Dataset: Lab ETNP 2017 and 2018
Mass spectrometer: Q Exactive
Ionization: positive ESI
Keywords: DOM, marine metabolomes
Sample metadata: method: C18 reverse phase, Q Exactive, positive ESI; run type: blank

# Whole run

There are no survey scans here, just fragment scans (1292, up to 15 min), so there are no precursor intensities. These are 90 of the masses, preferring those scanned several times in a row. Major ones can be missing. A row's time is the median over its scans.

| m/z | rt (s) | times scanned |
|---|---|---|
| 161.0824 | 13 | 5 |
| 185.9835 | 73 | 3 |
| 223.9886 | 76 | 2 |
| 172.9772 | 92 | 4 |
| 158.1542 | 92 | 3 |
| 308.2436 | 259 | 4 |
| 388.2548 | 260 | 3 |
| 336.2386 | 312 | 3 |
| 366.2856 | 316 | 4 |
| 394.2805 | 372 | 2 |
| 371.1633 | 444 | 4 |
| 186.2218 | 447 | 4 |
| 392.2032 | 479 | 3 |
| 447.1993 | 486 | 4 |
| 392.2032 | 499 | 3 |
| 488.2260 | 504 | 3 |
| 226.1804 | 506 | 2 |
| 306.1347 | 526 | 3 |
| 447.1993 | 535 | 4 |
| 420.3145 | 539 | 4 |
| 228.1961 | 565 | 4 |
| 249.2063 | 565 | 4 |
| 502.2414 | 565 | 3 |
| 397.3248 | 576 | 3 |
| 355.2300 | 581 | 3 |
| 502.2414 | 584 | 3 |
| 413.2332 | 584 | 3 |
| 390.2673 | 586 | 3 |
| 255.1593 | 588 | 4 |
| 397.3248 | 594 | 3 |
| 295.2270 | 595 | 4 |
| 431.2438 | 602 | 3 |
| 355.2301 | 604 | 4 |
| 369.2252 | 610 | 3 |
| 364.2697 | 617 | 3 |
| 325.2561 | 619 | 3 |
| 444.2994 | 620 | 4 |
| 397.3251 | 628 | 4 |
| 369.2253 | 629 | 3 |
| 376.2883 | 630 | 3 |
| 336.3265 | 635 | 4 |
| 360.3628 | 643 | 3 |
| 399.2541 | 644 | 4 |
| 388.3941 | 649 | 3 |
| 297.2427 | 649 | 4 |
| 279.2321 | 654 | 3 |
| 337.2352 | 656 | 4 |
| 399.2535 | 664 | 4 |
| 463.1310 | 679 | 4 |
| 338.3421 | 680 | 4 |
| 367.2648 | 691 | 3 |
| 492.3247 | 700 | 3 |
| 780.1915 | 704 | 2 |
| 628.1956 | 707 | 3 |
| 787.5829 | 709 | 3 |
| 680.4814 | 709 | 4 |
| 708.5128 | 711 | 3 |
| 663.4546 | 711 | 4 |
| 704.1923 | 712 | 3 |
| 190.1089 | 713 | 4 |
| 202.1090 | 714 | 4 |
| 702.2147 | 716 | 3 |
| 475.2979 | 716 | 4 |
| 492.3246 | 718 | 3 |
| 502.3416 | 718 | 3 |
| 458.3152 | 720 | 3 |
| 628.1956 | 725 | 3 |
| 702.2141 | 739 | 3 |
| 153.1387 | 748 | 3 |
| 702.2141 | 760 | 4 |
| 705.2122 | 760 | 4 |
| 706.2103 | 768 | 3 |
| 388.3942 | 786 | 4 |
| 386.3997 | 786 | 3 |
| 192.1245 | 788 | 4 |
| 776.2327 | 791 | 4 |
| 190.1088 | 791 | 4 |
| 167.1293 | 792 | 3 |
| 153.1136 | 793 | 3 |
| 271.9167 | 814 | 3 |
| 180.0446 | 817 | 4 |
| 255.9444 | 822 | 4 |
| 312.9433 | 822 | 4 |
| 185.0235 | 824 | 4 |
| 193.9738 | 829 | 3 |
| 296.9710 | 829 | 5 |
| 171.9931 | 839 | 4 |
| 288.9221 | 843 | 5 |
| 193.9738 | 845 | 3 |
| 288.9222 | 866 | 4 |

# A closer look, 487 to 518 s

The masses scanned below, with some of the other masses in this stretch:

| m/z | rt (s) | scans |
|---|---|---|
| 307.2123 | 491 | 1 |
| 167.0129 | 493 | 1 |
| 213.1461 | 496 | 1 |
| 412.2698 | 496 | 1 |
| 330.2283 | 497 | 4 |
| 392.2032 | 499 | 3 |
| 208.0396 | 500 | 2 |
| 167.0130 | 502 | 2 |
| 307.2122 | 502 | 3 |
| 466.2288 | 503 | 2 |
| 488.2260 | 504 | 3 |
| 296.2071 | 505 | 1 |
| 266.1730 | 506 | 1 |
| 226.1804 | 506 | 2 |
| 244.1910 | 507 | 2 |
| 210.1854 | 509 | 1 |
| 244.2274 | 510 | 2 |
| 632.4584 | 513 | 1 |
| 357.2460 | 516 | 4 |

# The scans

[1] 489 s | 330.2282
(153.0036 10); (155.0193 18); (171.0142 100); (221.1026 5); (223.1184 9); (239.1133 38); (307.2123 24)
Ion formula C17H32NO5+; adduct and structure open. A better scan would help confirm this. Some main peaks are unassigned, so the spectrum may be mixed.

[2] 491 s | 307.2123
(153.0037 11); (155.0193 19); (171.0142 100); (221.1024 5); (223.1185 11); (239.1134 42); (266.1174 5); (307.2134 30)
Ion formula C15H31O6+; adduct and structure open. A better scan would help confirm this. Some main peaks are unassigned, so the spectrum may be mixed.

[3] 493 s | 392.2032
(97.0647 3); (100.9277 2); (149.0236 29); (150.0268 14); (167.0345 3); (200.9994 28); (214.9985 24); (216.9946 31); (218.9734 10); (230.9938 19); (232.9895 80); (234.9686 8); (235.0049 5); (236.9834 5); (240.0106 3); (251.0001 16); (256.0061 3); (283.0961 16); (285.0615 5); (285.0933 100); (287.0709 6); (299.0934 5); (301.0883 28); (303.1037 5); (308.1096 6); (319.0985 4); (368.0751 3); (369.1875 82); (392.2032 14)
Ion formula probably C19H31NNaO6+. Another ion of the same compound would help confirm this. Some main peaks are unassigned, so the spectrum may be mixed.

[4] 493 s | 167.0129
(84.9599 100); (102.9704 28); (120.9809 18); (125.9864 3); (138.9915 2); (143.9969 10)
Likely inorganic or metal-containing ion. (p = 0.80)

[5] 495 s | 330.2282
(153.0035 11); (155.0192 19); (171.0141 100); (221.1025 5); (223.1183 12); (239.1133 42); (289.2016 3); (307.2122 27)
Ion formula C17H32NO5+; adduct and structure open. A better scan would help confirm this. Some main peaks are unassigned, so the spectrum may be mixed.

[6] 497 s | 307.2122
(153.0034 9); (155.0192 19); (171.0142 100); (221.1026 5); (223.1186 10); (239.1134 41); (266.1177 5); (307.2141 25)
Ion formula C15H31O6+; adduct and structure open. A better scan would help confirm this. Some main peaks are unassigned, so the spectrum may be mixed.

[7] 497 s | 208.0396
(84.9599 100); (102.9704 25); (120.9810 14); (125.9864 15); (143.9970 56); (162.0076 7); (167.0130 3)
Probably not a sample metabolite as such: calcium adduct ion, CaC7H10N3O2+. (p = 0.80)

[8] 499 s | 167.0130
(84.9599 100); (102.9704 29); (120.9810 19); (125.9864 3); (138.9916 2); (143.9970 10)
Likely inorganic or metal-containing ion. (p = 0.80)

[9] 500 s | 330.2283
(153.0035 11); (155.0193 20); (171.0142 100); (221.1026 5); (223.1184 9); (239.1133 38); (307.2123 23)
Ion formula C17H32NO5+; adduct and structure open. A better scan would help confirm this. Some main peaks are unassigned, so the spectrum may be mixed.

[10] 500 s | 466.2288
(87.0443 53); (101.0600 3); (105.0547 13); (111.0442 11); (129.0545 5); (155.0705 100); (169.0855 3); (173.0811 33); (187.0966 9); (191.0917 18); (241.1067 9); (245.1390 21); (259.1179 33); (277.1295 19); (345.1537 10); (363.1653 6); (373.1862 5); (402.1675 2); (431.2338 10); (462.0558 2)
Likely CC(O)CC(=O)OC(C)CC(=O)OC(C)CC(=O)OC(C)CC(=O)OC(C)CC(=O)O (C20H32O11, [M+NH4]+). (p = 0.73).
Possible structures for C20H32O11 [M+NH4]+ (probability): CC(O)CC(=O)OC(C)CC(=O)OC(C)CC(=O)OC(C)CC(=O)OC(C)CC(=O)O, p=73%; not listed, p=27%
Annotated peaks: 87.0443 = C4H7O2+; 105.0547 = C4H9O3+; 111.0442 = C6H7O2+; 129.0545 = C6H9O3+; 155.0705 = C8H11O3+; 173.0811 = C8H13O4+; 187.0966 = C9H15O4+; 191.0917 = C8H15O5+; 241.1067 = C12H17O5+; 245.1390 = C12H21O5+; 259.1179 = C12H19O6+; 277.1295 = C12H21O7+; 345.1537 = C16H25O8+; 363.1653 = C16H27O9+; 373.1862 = C18H29O8+

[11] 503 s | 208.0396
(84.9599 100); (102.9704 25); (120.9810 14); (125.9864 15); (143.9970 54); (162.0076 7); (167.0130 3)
Probably not a sample metabolite as such: calcium adduct ion, CaC7H10N3O2+. (p = 0.80)

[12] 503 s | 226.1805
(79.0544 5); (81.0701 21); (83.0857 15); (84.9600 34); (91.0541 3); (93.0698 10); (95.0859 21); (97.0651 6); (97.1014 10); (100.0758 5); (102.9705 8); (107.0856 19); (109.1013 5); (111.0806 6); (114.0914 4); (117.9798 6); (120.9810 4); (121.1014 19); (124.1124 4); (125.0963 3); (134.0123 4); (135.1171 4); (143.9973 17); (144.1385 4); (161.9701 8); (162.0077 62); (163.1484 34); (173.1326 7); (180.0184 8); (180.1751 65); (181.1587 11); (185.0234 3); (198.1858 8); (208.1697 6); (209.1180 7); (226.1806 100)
Ion formula probably C13H24NO2+. (p = 0.80).
Annotated peaks: 79.0544 = C6H7+; 81.0701 = C6H9+; 83.0857 = C6H11+; 91.0541 = C7H7+; 93.0698 = C7H9+; 95.0859 = C7H11+; 97.0651 = C6H9O+; 97.1014 = C7H13+; 100.0758 = C5H10NO+; 107.0856 = C8H11+; 109.1013 = C8H13+; 111.0806 = C7H11O+; 114.0914 = C6H12NO+; 121.1014 = C9H13+; 124.1124 = C8H14N+; 125.0963 = C8H13O+; 135.1171 = C10H15+; 144.1385 = C8H18NO+; 163.1484 = C12H19+; 173.1326 = C13H17+; 180.1751 = C12H22N+; 181.1587 = C12H21O+; 198.1858 = C12H24NO+; 208.1697 = C13H22NO+; 226.1806 = C13H24NO2+ precursor

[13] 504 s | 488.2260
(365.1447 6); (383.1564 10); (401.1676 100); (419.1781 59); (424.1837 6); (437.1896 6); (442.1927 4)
Candidate ion formulas, none certain: C19H39NO11P+, score 0.18. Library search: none.

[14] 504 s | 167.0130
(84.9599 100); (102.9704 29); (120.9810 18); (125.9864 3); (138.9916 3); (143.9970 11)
Likely inorganic or metal-containing ion. (p = 0.80)

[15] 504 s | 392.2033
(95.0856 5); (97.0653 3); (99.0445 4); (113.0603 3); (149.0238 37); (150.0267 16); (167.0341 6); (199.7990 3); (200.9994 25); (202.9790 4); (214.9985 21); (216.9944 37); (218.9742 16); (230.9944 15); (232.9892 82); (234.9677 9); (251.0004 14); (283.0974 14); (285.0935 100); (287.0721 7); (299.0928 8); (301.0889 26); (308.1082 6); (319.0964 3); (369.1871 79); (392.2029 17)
Ion formula probably C19H31NNaO6+. Another ion of the same compound would help confirm this. Some main peaks are unassigned, so the spectrum may be mixed.

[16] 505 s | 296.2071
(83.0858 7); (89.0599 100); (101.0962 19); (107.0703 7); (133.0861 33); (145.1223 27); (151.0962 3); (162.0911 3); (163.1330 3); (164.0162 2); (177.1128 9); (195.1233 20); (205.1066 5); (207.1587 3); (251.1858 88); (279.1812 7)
C13H30NO6+; most likely C13H26O6 as [M+NH4]+. No structure assigned. (p = 0.95). Likely class: Carboxylic acids and derivatives.
Possible structures for C13H26O6 [M+NH4]+ (probability): CCCCOCCOCCOCCOCCOC=O (in silico), p=17%; not listed, p=83%
Annotated peaks: 83.0858 = C6H11+; 89.0599 = C4H9O2+; 101.0962 = C6H13O+; 107.0703 = C4H11O3+; 133.0861 = C6H13O3+; 145.1223 = C8H17O2+; 177.1128 = C8H17O4+; 195.1233 = C8H19O5+; 251.1858 = C12H27O5+; 279.1812 = C13H27O6+

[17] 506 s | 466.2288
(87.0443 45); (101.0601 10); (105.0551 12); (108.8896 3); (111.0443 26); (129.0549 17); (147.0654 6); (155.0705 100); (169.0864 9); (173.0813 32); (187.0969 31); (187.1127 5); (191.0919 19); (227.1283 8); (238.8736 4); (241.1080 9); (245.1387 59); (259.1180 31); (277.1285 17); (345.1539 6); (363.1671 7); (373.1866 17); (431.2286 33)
C20H36NO11+; most likely C20H32O11 as [M+NH4]+. No structure assigned. (p = 0.99).
Possible structures for C20H32O11 [M+NH4]+ (probability): CC(O)CC(=O)OC(C)CC(=O)OC(C)CC(=O)OC(C)CC(=O)OC(C)CC(=O)O, p=34%; not listed, p=66%
Annotated peaks: 87.0443 = C4H7O2+; 101.0601 = C5H9O2+; 105.0551 = C4H9O3+; 111.0443 = C6H7O2+; 129.0549 = C6H9O3+; 147.0654 = C6H11O4+; 155.0705 = C8H11O3+; 169.0864 = C9H13O3+; 173.0813 = C8H13O4+; 187.0969 = C9H15O4+; 187.1127 = C13H15O+; 191.0919 = C8H15O5+; 227.1283 = C12H19O4+; 241.1080 = C12H17O5+; 245.1387 = C12H21O5+; 259.1180 = C12H19O6+; 277.1285 = C12H21O7+; 345.1539 = C16H25O8+; 363.1671 = C16H27O9+; 373.1866 = C18H29O8+

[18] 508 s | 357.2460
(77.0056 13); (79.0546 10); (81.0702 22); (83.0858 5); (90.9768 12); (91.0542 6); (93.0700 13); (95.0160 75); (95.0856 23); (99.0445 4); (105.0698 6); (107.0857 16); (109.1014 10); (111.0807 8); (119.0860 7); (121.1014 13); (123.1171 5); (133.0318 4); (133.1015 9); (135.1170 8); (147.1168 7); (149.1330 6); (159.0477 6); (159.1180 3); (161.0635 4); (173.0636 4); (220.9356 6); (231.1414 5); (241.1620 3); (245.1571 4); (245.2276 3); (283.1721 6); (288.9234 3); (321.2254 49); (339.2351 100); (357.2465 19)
Mass differences fit H2O to 339.2351, 2 H2O to 321.2254. Candidate ion formulas, none certain: C20H37O3S+, score 0.83. Assuming C20H37O3S+: peaks explained: 339.2351 C20H35O2S+, 321.2254 C20H33OS+, 283.1721 C16H27O2S+, 231.1414 C12H23O2S+, 173.0636 C8H13O2S+, 161.0635 C7H13O2S+, 159.0477 C7H11O2S+, 149.1330 C11H17+, 147.1168 C11H15+, 135.1170 C10H15+, 133.1015 C10H13+, 133.0318 C5H9O2S+, 123.1171 C9H15+, 121.1014 C9H13+, 119.0860 C9H11+, 111.0807 C7H11O+, 109.1014 C8H13+, 107.0857 C8H11+, 105.0698 C8H9+, 99.0445 C5H7O2+, 95.0856 C7H11+, 95.0160 C2H7O2S+, 93.0700 C7H9+, 91.0542 C7H7+, 83.0858 C6H11+, 81.0702 C6H9+, 79.0546 C6H7+, 77.0056 C2H5OS+. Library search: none.

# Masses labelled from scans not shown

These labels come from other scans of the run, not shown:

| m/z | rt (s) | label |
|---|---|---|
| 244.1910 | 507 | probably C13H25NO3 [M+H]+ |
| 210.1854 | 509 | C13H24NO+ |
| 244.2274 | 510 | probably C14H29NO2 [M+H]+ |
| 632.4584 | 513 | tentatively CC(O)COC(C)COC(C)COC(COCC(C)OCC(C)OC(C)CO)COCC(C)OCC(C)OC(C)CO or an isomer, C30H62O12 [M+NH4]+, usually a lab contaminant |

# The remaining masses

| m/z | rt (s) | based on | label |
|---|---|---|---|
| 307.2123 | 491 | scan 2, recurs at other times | probably C15H31O6+ (the spectrum may be mixed) (perhaps background, or a peak's tail) |
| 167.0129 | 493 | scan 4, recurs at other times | probably an inorganic or metal-containing ion (perhaps background, or a peak's tail) |
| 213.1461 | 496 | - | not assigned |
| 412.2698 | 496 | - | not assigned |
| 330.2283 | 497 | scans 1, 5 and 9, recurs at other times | probably C17H32NO5+ (the spectrum may be mixed) (perhaps background, or a peak's tail) |
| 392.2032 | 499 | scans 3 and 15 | tentatively C19H31NNaO6+ (the spectrum may be mixed) |
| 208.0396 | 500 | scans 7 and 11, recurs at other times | probably a calcium adduct ion (perhaps background, or a peak's tail) |
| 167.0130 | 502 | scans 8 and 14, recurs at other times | probably an inorganic or metal-containing ion (perhaps background, or a peak's tail) |
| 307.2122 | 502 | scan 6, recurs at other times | probably C15H31O6+ (the spectrum may be mixed) (perhaps background, or a peak's tail) |
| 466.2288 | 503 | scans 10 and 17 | likely CC(O)CC(=O)OC(C)CC(=O)OC(C)CC(=O)OC(C)CC(=O)OC(C)CC(=O)O, C20H32O11 [M+NH4]+ |
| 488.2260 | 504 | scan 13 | not assigned |
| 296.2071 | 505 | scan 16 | probably C13H26O6 [M+NH4]+ |
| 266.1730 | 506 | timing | probably [M+Na]+ of the molecule that gives 244.1910 (C13H25NO3) |
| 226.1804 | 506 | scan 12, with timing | probably [M+H-H2O]+ of the molecule that gives 244.1910 (C13H25NO3) |
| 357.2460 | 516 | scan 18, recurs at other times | not assigned (perhaps background, or a peak's tail) |

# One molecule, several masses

- At 507 s, 3 masses probably come from one molecule, C13H25NO3: 244.1910 [M+H]+, 266.1730 [M+Na]+ and 226.1804 [M+H-H2O]+.